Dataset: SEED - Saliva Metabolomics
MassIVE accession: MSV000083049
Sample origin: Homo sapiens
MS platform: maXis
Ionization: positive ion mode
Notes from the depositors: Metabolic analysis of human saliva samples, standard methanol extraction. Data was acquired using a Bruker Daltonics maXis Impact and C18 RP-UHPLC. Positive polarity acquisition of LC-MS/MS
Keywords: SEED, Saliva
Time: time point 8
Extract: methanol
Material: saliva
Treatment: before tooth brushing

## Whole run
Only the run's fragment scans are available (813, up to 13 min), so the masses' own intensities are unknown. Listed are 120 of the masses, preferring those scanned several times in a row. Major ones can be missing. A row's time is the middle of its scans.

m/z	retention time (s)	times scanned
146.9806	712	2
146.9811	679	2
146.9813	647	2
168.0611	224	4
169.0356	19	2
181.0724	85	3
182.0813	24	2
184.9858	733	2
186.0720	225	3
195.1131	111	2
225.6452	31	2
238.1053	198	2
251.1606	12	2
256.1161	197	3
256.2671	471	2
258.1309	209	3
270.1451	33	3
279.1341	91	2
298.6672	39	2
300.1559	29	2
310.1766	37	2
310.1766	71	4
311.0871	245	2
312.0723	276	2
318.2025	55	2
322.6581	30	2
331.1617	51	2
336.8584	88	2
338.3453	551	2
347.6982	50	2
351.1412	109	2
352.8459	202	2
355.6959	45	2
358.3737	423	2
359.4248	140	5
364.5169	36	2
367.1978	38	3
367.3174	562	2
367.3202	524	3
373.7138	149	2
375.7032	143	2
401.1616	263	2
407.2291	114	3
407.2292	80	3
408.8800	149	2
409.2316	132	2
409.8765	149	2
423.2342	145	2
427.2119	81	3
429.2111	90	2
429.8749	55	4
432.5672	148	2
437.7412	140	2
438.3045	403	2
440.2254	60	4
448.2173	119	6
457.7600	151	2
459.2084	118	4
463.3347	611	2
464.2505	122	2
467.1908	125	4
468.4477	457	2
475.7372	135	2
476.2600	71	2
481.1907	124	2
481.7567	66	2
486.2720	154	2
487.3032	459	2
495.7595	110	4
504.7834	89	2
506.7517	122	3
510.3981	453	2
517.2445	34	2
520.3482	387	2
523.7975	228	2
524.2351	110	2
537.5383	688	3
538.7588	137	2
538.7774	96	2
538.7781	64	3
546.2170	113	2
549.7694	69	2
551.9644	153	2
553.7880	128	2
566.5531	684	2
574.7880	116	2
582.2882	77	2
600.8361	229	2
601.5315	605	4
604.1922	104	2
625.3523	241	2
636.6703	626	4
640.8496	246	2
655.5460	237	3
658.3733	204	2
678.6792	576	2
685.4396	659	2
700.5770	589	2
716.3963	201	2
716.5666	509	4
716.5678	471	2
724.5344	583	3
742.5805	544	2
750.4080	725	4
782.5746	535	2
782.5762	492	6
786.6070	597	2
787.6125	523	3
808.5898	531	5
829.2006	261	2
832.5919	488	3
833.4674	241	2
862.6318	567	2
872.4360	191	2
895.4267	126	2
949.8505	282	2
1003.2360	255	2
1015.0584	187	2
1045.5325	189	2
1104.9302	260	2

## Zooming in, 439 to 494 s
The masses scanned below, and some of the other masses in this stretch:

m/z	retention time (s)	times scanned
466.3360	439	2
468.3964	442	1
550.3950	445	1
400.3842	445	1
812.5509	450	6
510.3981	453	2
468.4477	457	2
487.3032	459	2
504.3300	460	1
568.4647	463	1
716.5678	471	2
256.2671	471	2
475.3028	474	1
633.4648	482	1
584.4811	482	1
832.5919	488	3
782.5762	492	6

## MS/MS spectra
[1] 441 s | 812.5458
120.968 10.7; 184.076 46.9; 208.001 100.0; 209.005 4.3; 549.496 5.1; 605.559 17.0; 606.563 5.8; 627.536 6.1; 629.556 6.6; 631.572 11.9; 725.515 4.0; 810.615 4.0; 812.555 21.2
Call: A weak lead: PS 38:4, C44H78NO10P, [M+H]+.
Peak assignments:
  m/z 812.555 C44H79NO10P+ precursor
  m/z 631.572 C41H75O4+
  m/z 629.556 C41H73O4+
  m/z 627.536 C41H71O4+
  m/z 605.559 C39H73O4+
  m/z 208.001 C5H7NO6P+
  m/z 184.076 C12H10NO+
  m/z 120.968 C2H2O4P+

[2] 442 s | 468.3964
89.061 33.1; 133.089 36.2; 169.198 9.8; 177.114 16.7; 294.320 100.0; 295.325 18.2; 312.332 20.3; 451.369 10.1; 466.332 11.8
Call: Tentative composition C24H54NO7+.

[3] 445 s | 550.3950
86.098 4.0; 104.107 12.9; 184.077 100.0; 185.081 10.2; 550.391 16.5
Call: [M+H]+ of LPC 20:1, C28H56NO7P. A better scan would help confirm this.
Peak assignments:
  m/z 550.391 C28H57NO7P+ precursor
  m/z 184.077 C12H10NO+
  m/z 104.107 C5H14NO+
  m/z 86.098 C5H12N+

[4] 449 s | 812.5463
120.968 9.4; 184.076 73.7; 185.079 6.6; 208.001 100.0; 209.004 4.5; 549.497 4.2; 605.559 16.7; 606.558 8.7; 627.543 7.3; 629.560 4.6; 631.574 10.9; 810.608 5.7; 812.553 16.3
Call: Likely the lipid PS 38:4 (C44H78NO10P, [M+H]+).
Peak assignments:
  m/z 812.553 C44H79NO10P+ precursor
  m/z 605.559 C39H73O4+
  m/z 549.497 C32H70O4P+
  m/z 120.968 C2H2O4P+

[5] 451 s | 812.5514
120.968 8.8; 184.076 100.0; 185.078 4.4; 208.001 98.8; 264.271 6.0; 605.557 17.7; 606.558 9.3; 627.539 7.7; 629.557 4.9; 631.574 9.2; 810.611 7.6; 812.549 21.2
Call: A weak lead: PS 38:4, C44H78NO10P, [M+H]+.
Peak assignments:
  m/z 812.549 C44H79NO10P+ precursor
  m/z 631.574 C41H75O4+
  m/z 629.557 C41H73O4+
  m/z 627.539 C41H71O4+
  m/z 605.557 C39H73O4+
  m/z 264.271 C18H34N+
  m/z 208.001 C5H7NO6P+
  m/z 120.968 C2H2O4P+

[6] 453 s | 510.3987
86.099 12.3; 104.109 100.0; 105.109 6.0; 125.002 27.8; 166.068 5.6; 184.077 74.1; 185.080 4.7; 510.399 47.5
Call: Likely the lipid LPC O-18:0 (C26H56NO6P, [M+H]+).
Peak assignments:
  m/z 510.399 C26H57NO6P+ precursor
  m/z 125.002 C2H6O4P+
  m/z 104.109 C5H14NO+
  m/z 86.099 C5H12N+

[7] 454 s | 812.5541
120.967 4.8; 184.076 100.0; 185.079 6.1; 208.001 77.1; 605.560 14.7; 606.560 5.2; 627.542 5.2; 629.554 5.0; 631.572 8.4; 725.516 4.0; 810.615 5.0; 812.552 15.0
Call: A weak lead: PS 38:4, C44H78NO10P, [M+H]+.
Peak assignments:
  m/z 812.552 C44H79NO10P+ precursor
  m/z 631.572 C41H75O4+
  m/z 629.554 C41H73O4+
  m/z 627.542 C41H71O4+
  m/z 605.560 C43H73O+
  m/z 208.001 C5H7NO6P+

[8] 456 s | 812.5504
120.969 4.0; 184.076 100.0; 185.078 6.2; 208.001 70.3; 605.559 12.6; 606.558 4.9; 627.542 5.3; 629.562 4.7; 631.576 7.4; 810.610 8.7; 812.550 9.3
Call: A weak lead: PS 38:4, C44H78NO10P, [M+H]+.
Peak assignments:
  m/z 812.550 C44H79NO10P+ precursor
  m/z 605.559 C39H73O4+
  m/z 184.076 C12H10NO+
  m/z 120.969 C2H2O4P+

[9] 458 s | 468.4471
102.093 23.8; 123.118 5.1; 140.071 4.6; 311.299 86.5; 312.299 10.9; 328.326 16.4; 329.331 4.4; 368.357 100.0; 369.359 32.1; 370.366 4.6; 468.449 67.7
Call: Tentatively CCCCCCCCCCCCCCCCCC(=O)OCCN1C(C)(C)CC(O)CC1(C)C or a related isomer (C29H57NO3, [M+H]+).
Peak assignments:
  m/z 370.366 C23H48NO2+ (loss of C6H10O)
  m/z 368.357 C23H46NO2+
  m/z 311.299 C20H39O2+
  m/z 140.071 C7H10NO2+
  m/z 123.118 C9H15+
  m/z 102.093 C5H12NO+

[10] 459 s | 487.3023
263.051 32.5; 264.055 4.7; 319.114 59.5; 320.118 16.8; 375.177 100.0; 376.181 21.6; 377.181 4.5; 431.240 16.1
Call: Tentatively CC(C)(C)c1cc2c(c(C(C)(C)C)c1)OP(=O)(O)Oc1c(cc(C(C)(C)C)cc1C(C)(C)C)C2 (C29H43O4P, [M+H]+).

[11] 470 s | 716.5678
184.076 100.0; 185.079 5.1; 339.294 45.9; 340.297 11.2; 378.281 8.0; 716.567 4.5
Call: Tentative composition C40H79NO7P+.

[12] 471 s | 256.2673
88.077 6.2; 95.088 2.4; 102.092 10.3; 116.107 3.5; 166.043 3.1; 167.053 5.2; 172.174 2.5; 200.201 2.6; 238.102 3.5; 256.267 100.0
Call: Tentatively Palmitamide, CCCCCCCCCCCCCCCC(N)=O or a related isomer (C16H33NO, [M+H]+).
Peak assignments:
  m/z 256.267 C16H34NO+ precursor
  m/z 200.201 C12H26NO+ (loss of C4H8)
  m/z 116.107 C6H14NO+
  m/z 102.092 C5H12NO+
  m/z 95.088 C7H11+
  m/z 88.077 C4H10NO+
Chance of each structure for C16H33NO [M+H]+:
  0.41 Palmitamide, CCCCCCCCCCCCCCCC(N)=O
  0.59 none of these

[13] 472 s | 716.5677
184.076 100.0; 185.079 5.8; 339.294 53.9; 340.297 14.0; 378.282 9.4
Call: Tentative composition C40H79NO7P+. Class: Glycerophospholipids.

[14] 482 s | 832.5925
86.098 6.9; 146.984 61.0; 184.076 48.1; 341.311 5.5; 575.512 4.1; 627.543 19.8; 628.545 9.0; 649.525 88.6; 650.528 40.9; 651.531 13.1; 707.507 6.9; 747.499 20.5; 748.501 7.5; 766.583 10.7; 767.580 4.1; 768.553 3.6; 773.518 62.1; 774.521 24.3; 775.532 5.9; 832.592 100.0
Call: Tentative composition C46H84NNaO8P+.
Peak assignments:
  m/z 832.592 C46H84NNaO8P+ precursor
  m/z 775.532 C43H77NaO8P+ (loss of C3H7N)
  m/z 773.518 C43H75NaO8P+ (loss of C3H9N)
  m/z 747.499 C41H73NaO8P+ (loss of C5H11N)
  m/z 184.076 C12H10NO+
  m/z 86.098 C5H12N+

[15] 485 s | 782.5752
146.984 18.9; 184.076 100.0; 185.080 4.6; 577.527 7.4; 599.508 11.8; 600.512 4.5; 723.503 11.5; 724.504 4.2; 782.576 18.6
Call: Composition C42H82NNaO8P+; not identified further. A better scan would help confirm this.
Peak assignments:
  m/z 782.576 C42H82NNaO8P+ precursor
  m/z 723.503 C39H73NaO8P+ (loss of C3H9N)

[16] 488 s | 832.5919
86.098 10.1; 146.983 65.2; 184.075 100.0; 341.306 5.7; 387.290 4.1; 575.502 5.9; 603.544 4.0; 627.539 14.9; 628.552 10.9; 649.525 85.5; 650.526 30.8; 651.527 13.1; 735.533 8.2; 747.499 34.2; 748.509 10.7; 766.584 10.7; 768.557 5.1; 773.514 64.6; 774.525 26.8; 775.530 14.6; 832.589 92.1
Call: Tentative composition C46H84NNaO8P+. Class: Glycerophospholipids.
Peak assignments:
  m/z 832.589 C46H84NNaO8P+ precursor
  m/z 775.530 C43H77NaO8P+ (loss of C3H7N)
  m/z 773.514 C43H75NaO8P+ (loss of C3H9N)
  m/z 747.499 C41H73NaO8P+ (loss of C5H11N)
  m/z 341.306 C21H41O3+
  m/z 86.098 C5H12N+

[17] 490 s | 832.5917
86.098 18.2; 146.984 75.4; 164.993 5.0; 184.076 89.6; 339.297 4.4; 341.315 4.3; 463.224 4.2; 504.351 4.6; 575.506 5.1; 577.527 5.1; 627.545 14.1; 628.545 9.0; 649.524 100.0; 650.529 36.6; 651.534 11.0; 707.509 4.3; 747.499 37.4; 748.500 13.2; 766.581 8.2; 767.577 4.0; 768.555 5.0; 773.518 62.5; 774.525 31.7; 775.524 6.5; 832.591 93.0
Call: Tentative composition C46H84NNaO8P+.
Peak assignments:
  m/z 832.591 C46H84NNaO8P+ precursor
  m/z 773.518 C43H75NaO8P+ (loss of C3H9N)
  m/z 747.499 C41H73NaO8P+ (loss of C5H11N)
  m/z 463.224 C23H37NaO6P+
  m/z 164.993 C2H7NaO5P+
  m/z 86.098 C5H12N+

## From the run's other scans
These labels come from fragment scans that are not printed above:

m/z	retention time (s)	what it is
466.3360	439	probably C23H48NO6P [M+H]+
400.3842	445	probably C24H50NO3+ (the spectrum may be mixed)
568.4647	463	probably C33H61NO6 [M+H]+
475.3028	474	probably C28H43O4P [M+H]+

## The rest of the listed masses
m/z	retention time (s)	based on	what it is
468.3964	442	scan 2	tentatively C24H54NO7+
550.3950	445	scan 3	likely LPC 20:1, C28H56NO7P [M+H]+
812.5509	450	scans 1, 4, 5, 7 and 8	likely PS 38:4, C44H78NO10P [M+H]+
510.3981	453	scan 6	likely LPC O-18:0, C26H56NO6P [M+H]+
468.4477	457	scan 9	tentatively CCCCCCCCCCCCCCCCCC(=O)OCCN1C(C)(C)CC(O)CC1(C)C or an isomer, C29H57NO3 [M+H]+, usually a lab contaminant
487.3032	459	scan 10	tentatively CC(C)(C)c1cc2c(c(C(C)(C)C)c1)OP(=O)(O)Oc1c(cc(C(C)(C)C)cc1C(C)(C)C)C2, C29H43O4P [M+H]+, usually a lab contaminant
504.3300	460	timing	probably [M+NH4]+ of the molecule that gives 487.3032 (C29H43O4P), usually a lab contaminant
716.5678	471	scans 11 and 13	tentatively C40H79NO7P+
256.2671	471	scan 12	tentatively Palmitamide or an isomer, C16H33NO [M+H]+, usually a lab contaminant
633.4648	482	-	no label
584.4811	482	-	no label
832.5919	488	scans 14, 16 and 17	tentatively C46H84NNaO8P+
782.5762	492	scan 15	probably C42H82NNaO8P+

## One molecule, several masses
- At 459 s, 2 masses probably come from one molecule, tentatively CC(C)(C)c1cc2c(c(C(C)(C)C)c1)OP(=O)(O)Oc1c(cc(C(C)(C)C)cc1C(C)(C)C)C2 (C29H43O4P), usually a lab contaminant: 487.3032 [M+H]+ and 504.3300 [M+NH4]+.